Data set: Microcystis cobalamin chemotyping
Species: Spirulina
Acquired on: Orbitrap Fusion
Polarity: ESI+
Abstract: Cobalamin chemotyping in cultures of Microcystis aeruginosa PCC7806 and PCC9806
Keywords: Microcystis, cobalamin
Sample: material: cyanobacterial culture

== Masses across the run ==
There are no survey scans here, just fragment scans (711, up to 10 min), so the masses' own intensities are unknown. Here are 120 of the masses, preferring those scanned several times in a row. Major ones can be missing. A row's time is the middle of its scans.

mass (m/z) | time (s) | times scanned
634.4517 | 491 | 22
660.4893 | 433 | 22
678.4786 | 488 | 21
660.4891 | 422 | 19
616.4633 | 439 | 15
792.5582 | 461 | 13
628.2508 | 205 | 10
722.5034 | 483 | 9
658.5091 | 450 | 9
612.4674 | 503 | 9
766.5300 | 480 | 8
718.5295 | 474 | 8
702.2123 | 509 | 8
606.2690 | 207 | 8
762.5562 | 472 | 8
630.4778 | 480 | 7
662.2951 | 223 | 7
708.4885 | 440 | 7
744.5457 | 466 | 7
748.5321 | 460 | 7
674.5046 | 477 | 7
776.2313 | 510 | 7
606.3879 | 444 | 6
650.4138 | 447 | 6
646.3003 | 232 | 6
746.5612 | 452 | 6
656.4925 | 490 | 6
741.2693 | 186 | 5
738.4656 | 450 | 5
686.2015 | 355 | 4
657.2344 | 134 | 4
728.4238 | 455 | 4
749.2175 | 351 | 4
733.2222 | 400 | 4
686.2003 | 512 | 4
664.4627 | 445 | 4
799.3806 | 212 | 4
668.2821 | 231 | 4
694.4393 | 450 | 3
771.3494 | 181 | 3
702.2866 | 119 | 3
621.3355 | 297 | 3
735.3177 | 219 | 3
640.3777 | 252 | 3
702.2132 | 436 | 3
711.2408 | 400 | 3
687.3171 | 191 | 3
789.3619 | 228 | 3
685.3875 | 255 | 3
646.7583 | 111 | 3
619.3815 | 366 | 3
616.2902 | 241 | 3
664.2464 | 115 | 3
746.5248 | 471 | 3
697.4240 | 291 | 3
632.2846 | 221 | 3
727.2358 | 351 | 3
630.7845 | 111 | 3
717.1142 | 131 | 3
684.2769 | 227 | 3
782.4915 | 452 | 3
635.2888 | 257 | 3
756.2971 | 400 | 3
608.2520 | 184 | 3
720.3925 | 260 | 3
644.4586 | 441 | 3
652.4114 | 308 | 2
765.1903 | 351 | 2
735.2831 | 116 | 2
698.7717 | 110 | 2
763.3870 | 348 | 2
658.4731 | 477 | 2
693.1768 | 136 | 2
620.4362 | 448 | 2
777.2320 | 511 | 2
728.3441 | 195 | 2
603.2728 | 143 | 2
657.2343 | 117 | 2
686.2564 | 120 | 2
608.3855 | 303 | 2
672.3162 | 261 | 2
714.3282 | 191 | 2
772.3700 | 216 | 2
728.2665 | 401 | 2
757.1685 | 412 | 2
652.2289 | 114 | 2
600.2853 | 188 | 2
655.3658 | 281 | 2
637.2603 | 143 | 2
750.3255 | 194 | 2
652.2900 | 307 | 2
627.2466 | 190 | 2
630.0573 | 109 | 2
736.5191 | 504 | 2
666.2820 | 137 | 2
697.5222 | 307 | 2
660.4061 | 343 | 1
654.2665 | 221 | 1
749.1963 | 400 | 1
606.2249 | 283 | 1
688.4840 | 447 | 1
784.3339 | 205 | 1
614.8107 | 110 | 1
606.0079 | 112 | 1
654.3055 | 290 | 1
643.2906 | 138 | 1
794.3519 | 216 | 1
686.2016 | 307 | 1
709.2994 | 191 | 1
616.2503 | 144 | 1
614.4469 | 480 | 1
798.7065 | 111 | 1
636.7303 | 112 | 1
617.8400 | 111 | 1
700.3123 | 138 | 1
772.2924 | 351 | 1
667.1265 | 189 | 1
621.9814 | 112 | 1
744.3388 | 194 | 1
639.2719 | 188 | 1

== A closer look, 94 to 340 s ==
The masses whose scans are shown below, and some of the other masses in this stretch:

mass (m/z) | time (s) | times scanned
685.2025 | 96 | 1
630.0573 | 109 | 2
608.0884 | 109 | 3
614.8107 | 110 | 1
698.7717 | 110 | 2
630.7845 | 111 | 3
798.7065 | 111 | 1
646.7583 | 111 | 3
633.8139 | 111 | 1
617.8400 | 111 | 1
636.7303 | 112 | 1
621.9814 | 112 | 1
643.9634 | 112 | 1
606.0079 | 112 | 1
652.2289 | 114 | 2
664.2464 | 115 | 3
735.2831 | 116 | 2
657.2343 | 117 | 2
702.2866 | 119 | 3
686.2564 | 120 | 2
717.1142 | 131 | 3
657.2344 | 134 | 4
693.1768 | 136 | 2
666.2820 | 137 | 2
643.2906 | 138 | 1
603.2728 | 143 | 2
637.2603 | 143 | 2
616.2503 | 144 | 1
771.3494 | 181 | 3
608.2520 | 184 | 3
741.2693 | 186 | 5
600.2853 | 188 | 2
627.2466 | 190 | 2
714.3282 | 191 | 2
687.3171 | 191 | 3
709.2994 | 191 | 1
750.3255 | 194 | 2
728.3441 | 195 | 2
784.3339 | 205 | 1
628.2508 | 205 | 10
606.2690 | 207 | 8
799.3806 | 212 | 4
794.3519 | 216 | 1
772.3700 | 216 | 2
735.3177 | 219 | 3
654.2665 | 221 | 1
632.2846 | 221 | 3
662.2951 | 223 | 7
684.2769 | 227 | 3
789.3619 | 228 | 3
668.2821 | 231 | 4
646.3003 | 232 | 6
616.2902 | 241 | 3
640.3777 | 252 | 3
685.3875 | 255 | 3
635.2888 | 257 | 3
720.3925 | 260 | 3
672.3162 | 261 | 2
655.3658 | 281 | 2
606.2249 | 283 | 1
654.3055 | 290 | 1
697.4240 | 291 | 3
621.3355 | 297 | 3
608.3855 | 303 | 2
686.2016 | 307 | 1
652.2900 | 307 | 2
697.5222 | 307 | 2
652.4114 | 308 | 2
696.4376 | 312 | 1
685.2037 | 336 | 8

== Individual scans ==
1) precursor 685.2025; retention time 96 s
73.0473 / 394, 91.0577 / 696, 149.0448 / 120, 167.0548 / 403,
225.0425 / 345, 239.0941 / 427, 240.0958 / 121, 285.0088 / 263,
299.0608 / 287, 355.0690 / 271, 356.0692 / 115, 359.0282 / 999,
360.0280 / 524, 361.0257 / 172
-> Likely siloxane background ion. Confidence 0.95.

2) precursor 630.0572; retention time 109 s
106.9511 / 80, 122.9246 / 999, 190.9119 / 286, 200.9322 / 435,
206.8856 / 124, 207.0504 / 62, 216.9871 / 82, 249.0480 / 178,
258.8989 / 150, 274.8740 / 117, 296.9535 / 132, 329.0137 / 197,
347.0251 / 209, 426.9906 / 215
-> Likely inorganic or metal-containing ion. Confidence 0.65.

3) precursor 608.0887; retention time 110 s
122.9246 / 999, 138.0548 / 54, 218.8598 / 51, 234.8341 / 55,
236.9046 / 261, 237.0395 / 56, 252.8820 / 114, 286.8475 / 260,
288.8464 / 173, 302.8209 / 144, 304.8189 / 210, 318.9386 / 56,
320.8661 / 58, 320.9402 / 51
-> Likely inorganic or metal-containing ion. Confidence 0.65.

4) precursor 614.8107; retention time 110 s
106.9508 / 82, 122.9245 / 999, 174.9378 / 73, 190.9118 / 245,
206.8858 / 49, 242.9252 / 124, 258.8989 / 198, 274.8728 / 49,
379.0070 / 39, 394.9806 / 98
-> Likely inorganic or metal-containing ion. Confidence 0.80.

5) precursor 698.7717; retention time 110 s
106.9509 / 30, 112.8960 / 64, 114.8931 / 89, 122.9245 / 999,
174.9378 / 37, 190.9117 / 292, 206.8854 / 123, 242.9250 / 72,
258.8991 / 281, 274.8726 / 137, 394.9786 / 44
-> Likely inorganic or metal-containing ion. Confidence 0.80.

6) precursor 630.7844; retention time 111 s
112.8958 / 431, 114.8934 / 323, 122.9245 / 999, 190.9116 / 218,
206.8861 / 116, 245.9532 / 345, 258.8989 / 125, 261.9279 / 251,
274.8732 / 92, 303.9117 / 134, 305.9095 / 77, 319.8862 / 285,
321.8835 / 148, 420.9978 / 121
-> Likely inorganic or metal-containing ion. Confidence 0.65.

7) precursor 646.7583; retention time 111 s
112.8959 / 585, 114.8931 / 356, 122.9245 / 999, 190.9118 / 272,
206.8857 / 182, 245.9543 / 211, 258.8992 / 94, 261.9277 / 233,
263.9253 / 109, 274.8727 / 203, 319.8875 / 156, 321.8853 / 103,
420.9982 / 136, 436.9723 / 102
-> Likely inorganic or metal-containing ion. Confidence 0.65.

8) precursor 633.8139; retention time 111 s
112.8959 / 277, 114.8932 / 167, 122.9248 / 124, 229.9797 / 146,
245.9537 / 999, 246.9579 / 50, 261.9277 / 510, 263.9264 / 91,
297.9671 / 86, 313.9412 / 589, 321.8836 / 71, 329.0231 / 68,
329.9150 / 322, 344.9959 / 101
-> Likely inorganic or metal-containing ion. Confidence 0.65.

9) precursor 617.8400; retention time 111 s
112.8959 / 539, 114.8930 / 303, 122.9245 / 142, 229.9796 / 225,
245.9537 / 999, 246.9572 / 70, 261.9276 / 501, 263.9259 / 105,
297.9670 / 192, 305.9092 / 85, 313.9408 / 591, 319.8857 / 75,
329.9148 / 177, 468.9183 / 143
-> Likely inorganic or metal-containing ion. Confidence 0.65.

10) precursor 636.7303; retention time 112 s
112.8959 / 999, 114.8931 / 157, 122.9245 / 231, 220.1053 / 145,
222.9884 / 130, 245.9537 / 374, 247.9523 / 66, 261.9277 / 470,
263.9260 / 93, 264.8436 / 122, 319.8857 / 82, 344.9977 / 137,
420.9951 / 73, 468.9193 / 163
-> Likely inorganic or metal-containing ion. Confidence 0.65.

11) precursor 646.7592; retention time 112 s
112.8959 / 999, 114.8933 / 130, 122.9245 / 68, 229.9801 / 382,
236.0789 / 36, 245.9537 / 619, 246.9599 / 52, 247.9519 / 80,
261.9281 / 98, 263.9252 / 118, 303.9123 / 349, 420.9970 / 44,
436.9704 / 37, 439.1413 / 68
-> Likely inorganic or metal-containing ion. Confidence 0.65.

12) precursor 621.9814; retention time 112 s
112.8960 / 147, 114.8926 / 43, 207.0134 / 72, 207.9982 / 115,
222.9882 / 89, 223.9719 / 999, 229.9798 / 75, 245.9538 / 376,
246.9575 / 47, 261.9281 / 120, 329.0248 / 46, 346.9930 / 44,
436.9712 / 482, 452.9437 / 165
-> Likely inorganic or metal-containing ion. Confidence 0.65.

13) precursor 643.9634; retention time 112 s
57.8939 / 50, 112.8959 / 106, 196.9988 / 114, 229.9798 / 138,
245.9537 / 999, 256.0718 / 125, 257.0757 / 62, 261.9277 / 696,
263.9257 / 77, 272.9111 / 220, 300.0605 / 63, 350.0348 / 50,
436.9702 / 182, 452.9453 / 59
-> Likely inorganic or metal-containing ion. Confidence 0.65.

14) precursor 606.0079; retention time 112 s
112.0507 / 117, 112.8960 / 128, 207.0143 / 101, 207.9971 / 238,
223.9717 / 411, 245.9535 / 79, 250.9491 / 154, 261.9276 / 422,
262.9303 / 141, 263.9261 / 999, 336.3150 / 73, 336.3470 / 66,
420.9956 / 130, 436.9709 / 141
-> Likely inorganic or metal-containing ion. Confidence 0.65.

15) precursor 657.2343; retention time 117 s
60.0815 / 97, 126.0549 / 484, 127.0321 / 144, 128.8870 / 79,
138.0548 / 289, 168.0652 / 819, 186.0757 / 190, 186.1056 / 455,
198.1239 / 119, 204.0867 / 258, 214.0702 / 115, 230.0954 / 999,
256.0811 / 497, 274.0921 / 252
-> The ion is C25H41N2O18+. Confidence 0.97.
Peaks:
m/z 274.0921 C11H16NO7+
m/z 256.0811 C11H14NO6+
m/z 214.0702 C9H12NO5+
m/z 204.0867 C8H14NO5+
m/z 186.0757 C8H12NO4+
m/z 168.0652 C8H10NO3+
m/z 138.0548 C7H8NO2+
m/z 126.0549 C6H8NO2+
m/z 60.0815 C3H10N+

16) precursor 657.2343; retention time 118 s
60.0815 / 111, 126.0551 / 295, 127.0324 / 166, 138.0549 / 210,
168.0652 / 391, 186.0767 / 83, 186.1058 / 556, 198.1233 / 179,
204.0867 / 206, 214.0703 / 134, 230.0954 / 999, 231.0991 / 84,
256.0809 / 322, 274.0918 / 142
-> The ion is C25H41N2O18+.

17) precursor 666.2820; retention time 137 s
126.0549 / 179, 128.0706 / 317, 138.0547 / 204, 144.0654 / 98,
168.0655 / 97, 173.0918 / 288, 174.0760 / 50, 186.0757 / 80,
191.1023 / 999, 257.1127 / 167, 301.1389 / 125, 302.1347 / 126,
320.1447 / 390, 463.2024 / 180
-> Tentatively CC(=O)NC1C(O)OC(CO)C(O)C1OC(C)C(=O)NC(C)C(=O)NC(CCC(=O)NC(CCCC(N)C(=O)O)C(=O)O)C(=O)O or a related isomer (C26H43N5O15, [M+H]+). Confidence 0.53. Likely class: Saccharolipids.
Peaks:
m/z 320.1447 C12H22N3O7+
m/z 302.1347 C12H20N3O6+
m/z 301.1389 C13H21N2O6+
m/z 257.1127 C11H17N2O5+
m/z 191.1023 C7H15N2O4+
m/z 186.0757 C8H12NO4+
m/z 174.0760 C7H12NO4+
m/z 173.0918 C7H13N2O3+
m/z 168.0655 C8H10NO3+
m/z 144.0654 C6H10NO3+
m/z 138.0547 C7H8NO2+
m/z 128.0706 C6H10NO2+
m/z 126.0549 C6H8NO2+

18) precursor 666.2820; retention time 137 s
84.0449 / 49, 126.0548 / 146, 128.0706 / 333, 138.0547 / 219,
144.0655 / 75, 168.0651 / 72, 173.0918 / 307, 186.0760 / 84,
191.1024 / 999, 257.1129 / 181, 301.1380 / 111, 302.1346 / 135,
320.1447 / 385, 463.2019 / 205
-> Tentatively CC(=O)NC1C(O)OC(CO)C(O)C1OC(C)C(=O)NC(C)C(=O)NC(CCC(=O)NC(CCCC(N)C(=O)O)C(=O)O)C(=O)O or a related isomer (C26H43N5O15, [M+H]+). Confidence 0.53. Likely class: Saccharolipids.
Peaks:
m/z 463.2019 C17H35O14+
m/z 320.1447 C12H22N3O7+
m/z 302.1346 C12H20N3O6+
m/z 301.1380 C11H19N5O5+•
m/z 257.1129 C11H17N2O5+
m/z 191.1024 C7H15N2O4+
m/z 186.0760 C8H12NO4+
m/z 173.0918 C7H13N2O3+
m/z 168.0651 C8H10NO3+
m/z 144.0655 C6H10NO3+
m/z 138.0547 C7H8NO2+
m/z 128.0706 C6H10NO2+
m/z 126.0548 C6H8NO2+
m/z 84.0449 C4H6NO+

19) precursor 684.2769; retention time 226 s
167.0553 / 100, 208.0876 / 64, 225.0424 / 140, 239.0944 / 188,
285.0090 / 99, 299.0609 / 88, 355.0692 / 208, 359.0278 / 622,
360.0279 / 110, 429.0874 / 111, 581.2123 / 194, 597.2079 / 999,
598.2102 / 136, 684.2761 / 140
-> Likely siloxane background ion. Confidence 0.95.

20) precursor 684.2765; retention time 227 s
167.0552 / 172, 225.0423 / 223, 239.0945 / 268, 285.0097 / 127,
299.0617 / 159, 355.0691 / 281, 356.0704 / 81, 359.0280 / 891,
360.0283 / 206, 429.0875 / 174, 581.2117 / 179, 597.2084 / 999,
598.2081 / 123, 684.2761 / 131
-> Likely siloxane background ion. Confidence 0.95.

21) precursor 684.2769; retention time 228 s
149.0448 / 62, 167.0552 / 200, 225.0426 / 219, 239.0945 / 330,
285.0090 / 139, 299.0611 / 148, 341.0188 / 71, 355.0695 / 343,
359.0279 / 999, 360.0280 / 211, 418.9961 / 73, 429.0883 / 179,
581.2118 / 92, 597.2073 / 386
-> Likely siloxane background ion. Confidence 0.95.

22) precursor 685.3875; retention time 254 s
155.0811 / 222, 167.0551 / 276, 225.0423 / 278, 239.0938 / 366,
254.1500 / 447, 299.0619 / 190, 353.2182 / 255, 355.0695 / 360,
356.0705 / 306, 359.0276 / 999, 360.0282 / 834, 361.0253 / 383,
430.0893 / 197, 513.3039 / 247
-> Likely siloxane background ion. A better scan would help confirm this. Confidence 0.93.

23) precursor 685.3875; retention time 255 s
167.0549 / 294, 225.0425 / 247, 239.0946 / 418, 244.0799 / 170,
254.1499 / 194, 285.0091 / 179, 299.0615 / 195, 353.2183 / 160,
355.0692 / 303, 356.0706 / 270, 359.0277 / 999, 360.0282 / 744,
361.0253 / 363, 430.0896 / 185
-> Likely siloxane background ion. Confidence 0.95.

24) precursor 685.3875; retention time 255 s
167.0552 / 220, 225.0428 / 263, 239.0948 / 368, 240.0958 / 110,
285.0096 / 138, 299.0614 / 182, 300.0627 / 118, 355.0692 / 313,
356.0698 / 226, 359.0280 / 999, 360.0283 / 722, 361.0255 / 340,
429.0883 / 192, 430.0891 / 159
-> Likely siloxane background ion. Confidence 0.95.

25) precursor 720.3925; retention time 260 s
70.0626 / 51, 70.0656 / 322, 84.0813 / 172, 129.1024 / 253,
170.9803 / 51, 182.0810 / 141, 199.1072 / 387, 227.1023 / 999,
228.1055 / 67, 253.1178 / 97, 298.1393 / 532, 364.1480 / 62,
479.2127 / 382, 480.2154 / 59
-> Likely formula C34H53N7O10 ([M+H]+, ion C34H54N7O10+). Confidence 0.88.
Peaks:
m/z 298.1393 C13H20N3O5+
m/z 253.1178 C12H17N2O4+
m/z 227.1023 C10H15N2O4+
m/z 199.1072 C9H15N2O3+
m/z 182.0810 C9H12NO3+
m/z 129.1024 C6H13N2O+
m/z 84.0813 C5H10N+
m/z 70.0656 C4H8N+

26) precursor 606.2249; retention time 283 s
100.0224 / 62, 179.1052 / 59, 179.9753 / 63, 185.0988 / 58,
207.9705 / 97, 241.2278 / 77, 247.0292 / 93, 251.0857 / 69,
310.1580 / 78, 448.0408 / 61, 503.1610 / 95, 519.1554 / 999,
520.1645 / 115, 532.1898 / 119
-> Best ion formula, uncertain: C35H33ClN5O3+.

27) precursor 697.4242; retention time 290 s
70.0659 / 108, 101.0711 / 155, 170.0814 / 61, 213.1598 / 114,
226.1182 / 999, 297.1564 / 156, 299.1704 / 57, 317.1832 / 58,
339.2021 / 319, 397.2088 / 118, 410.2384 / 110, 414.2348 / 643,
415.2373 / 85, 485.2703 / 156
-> Best ion formula, uncertain: C32H57N8O9+. Confidence 0.72.
Peaks:
m/z 414.2348 C18H32N5O6+
m/z 410.2384 C18H36NO9+
m/z 397.2088 C18H29N4O6+
m/z 317.1832 C14H21N8O+
m/z 299.1704 C12H27O8+
m/z 226.1182 C10H16N3O3+
m/z 213.1598 C11H21N2O2+
m/z 170.0814 C8H12NO3+
m/z 101.0711 C4H9N2O+
m/z 70.0659 C4H8N+

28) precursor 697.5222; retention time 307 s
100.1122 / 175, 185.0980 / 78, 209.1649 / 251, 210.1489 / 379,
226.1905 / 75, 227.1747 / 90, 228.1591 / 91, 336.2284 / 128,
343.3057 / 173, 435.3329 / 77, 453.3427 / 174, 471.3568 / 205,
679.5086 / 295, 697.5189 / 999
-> Tentatively NCCCCCCNC(=O)CCCCC(=O)NCCCCCCNC(=O)CCCCC(=O)NCCCCCCNC(=O)CCCCC(=O)O (C36H68N6O7, [M+H]+). Confidence 0.63.
Candidates for C36H68N6O7 [M+H]+, with the chance of each:
NCCCCCCNC(=O)CCCCC(=O)NCCCCCCNC(=O)CCCCC(=O)NCCCCCCNC(=O)CCCCC(=O)O (0.63)
none of these (0.37)
Peaks:
m/z 697.5189 C36H69N6O7+ precursor
m/z 453.3427 C24H45N4O4+
m/z 336.2284 C18H30N3O3+
m/z 228.1591 C12H22NO3+
m/z 227.1747 C12H23N2O2+
m/z 210.1489 C12H20NO2+
m/z 209.1649 C12H21N2O+
m/z 100.1122 C6H14N+

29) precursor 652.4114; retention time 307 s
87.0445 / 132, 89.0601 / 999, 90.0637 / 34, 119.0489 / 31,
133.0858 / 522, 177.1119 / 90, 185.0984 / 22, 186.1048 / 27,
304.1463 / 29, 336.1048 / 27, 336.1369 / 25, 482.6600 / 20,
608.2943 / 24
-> [M+NH4]+ of C28H58O15, probably HO-PEG14-OH, OCCOCCOCCOCCOCCOCCOCCOCCOCCOCCOCCOCCOCCOCCO. Confidence 0.84. Likely class: Organooxygen compounds.
Candidates for C28H58O15 [M+NH4]+, with the chance of each:
HO-PEG14-OH, OCCOCCOCCOCCOCCOCCOCCOCCOCCOCCOCCOCCOCCOCCO (0.84)
none of these (0.16)
Peaks:
m/z 177.1119 C8H17O4+
m/z 133.0858 C6H13O3+
m/z 89.0601 C4H9O2+
m/z 87.0445 C4H7O2+

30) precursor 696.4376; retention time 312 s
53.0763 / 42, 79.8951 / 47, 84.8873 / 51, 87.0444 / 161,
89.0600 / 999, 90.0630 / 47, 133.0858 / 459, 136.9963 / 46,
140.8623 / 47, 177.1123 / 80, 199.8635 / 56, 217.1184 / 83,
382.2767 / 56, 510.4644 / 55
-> [M+NH4]+ of C30H62O16, probably HO-PEG15-OH, OCCOCCOCCOCCOCCOCCOCCOCCOCCOCCOCCOCCOCCOCCOCCO. Confidence 0.86. Likely class: Organooxygen compounds.
Candidates for C30H62O16 [M+NH4]+, with the chance of each:
HO-PEG15-OH, OCCOCCOCCOCCOCCOCCOCCOCCOCCOCCOCCOCCOCCOCCOCCO (0.86)
none of these (0.14)
Peaks:
m/z 177.1123 C8H17O4+
m/z 133.0858 C6H13O3+
m/z 89.0600 C4H9O2+
m/z 87.0444 C4H7O2+

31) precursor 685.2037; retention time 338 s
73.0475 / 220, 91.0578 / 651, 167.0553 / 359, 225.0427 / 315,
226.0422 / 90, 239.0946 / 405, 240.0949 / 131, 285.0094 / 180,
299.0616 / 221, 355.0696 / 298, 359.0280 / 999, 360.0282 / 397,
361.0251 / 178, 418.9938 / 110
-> Likely siloxane background ion. A better scan would help confirm this. Confidence 0.93.

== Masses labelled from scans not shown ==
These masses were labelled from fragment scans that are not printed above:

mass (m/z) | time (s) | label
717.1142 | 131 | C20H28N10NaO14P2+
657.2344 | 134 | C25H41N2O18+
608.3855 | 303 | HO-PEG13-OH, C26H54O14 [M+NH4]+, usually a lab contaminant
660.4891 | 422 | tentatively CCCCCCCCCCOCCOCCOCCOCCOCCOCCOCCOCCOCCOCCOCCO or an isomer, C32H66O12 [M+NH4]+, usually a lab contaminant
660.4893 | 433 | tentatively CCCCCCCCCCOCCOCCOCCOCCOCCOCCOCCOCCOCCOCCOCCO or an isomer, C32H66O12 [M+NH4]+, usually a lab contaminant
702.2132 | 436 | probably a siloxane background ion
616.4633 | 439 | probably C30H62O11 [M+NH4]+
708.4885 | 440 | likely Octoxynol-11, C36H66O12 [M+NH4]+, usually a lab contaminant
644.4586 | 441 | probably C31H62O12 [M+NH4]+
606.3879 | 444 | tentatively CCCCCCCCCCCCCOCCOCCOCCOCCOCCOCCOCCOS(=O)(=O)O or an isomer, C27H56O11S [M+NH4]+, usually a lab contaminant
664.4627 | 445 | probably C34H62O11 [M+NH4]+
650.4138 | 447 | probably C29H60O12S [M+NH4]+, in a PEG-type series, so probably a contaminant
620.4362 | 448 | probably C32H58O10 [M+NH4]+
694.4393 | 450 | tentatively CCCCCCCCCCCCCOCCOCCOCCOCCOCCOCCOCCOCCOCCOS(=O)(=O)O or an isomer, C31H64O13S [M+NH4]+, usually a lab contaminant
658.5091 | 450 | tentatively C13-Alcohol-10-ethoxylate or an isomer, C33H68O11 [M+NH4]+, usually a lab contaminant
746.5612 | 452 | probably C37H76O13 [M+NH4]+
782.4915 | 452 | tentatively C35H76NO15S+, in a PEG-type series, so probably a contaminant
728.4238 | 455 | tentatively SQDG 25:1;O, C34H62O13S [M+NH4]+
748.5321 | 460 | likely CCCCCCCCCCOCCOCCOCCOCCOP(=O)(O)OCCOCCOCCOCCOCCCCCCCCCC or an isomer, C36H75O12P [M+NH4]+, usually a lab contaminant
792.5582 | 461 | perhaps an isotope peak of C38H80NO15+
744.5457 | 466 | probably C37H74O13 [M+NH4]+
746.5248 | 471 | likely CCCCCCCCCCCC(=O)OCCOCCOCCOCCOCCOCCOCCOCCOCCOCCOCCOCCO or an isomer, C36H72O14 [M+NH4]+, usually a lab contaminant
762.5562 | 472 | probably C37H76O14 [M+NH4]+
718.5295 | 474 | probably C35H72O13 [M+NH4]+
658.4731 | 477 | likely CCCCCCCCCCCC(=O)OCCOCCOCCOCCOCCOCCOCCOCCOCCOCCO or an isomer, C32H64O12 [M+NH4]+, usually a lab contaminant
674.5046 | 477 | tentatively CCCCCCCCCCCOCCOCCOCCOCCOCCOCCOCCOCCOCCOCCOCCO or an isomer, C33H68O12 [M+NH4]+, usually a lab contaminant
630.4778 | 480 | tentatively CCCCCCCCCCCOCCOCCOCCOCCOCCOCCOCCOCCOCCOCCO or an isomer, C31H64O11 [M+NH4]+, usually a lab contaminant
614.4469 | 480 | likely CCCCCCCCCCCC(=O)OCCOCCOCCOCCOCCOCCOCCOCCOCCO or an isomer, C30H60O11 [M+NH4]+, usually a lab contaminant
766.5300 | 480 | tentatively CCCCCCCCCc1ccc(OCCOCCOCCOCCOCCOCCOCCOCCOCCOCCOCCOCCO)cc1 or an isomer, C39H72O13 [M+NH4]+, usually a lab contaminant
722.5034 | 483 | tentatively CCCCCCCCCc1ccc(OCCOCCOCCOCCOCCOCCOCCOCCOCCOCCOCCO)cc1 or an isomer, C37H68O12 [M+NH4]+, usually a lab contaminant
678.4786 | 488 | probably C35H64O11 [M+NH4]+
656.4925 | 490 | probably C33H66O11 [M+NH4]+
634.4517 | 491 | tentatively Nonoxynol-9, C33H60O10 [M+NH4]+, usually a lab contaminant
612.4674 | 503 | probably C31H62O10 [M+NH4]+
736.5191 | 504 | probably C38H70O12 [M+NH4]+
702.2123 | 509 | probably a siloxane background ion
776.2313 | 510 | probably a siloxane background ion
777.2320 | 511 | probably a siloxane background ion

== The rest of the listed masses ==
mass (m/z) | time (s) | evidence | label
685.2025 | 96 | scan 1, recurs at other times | probably a siloxane background ion (perhaps background, or a peak's tail)
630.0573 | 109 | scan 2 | probably an inorganic or metal-containing ion
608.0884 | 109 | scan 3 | probably an inorganic or metal-containing ion
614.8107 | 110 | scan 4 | probably an inorganic or metal-containing ion
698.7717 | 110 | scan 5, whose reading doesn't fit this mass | unknown
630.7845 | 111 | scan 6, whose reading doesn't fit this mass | unknown
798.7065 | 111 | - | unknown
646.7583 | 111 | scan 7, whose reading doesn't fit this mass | unknown
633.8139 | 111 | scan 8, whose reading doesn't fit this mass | unknown
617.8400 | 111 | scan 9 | probably an inorganic or metal-containing ion
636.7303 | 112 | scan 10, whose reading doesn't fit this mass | unknown
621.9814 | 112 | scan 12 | probably an inorganic or metal-containing ion
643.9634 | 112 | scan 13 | probably an inorganic or metal-containing ion
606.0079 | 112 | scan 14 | probably an inorganic or metal-containing ion
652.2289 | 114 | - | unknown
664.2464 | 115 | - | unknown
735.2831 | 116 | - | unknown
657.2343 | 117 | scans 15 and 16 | C25H41N2O18+
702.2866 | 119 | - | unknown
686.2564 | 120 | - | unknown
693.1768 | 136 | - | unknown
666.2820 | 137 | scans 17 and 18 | tentatively CC(=O)NC1C(O)OC(CO)C(O)C1OC(C)C(=O)NC(C)C(=O)NC(CCC(=O)NC(CCCC(N)C(=O)O)C(=O)O)C(=O)O or an isomer, C26H43N5O15 [M+H]+
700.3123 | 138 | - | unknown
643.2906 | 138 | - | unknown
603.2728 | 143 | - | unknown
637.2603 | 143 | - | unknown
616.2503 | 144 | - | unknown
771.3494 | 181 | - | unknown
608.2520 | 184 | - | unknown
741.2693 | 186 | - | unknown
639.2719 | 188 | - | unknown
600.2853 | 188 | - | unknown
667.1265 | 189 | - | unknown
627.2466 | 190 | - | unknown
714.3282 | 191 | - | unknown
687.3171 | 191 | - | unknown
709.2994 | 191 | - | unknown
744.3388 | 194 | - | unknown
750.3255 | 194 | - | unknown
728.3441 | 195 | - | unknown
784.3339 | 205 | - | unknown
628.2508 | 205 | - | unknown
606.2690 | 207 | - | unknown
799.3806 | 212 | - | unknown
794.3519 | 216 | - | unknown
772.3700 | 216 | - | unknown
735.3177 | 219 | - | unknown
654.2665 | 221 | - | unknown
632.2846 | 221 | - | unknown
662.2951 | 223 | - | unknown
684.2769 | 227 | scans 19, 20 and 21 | probably a siloxane background ion
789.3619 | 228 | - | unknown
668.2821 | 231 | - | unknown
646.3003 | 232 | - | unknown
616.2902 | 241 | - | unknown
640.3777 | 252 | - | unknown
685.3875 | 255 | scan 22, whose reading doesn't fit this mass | unknown
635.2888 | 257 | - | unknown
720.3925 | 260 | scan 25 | probably C34H53N7O10 [M+H]+
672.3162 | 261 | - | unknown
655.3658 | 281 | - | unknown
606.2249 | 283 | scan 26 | tentatively C35H33ClN5O3+
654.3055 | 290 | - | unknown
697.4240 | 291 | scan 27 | tentatively C32H57N8O9+
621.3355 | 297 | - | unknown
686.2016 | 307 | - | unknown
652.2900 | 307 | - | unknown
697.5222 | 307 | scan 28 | tentatively NCCCCCCNC(=O)CCCCC(=O)NCCCCCCNC(=O)CCCCC(=O)NCCCCCCNC(=O)CCCCC(=O)O, C36H68N6O7 [M+H]+, usually a lab contaminant
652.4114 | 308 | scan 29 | likely HO-PEG14-OH, C28H58O15 [M+NH4]+, usually a lab contaminant
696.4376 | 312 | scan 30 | likely HO-PEG15-OH, C30H62O16 [M+NH4]+, usually a lab contaminant
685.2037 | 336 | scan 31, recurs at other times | probably a siloxane background ion (perhaps background, or a peak's tail)
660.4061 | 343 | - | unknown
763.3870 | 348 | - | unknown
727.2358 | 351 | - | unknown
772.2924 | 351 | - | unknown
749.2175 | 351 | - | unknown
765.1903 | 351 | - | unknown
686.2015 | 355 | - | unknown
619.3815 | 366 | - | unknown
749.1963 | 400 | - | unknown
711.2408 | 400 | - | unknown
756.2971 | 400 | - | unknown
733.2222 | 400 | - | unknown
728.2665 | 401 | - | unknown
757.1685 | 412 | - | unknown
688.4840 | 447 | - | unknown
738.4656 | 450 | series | likely a PEG-type polymer or detergent, one of a series 44.026 Da apart in neutral mass
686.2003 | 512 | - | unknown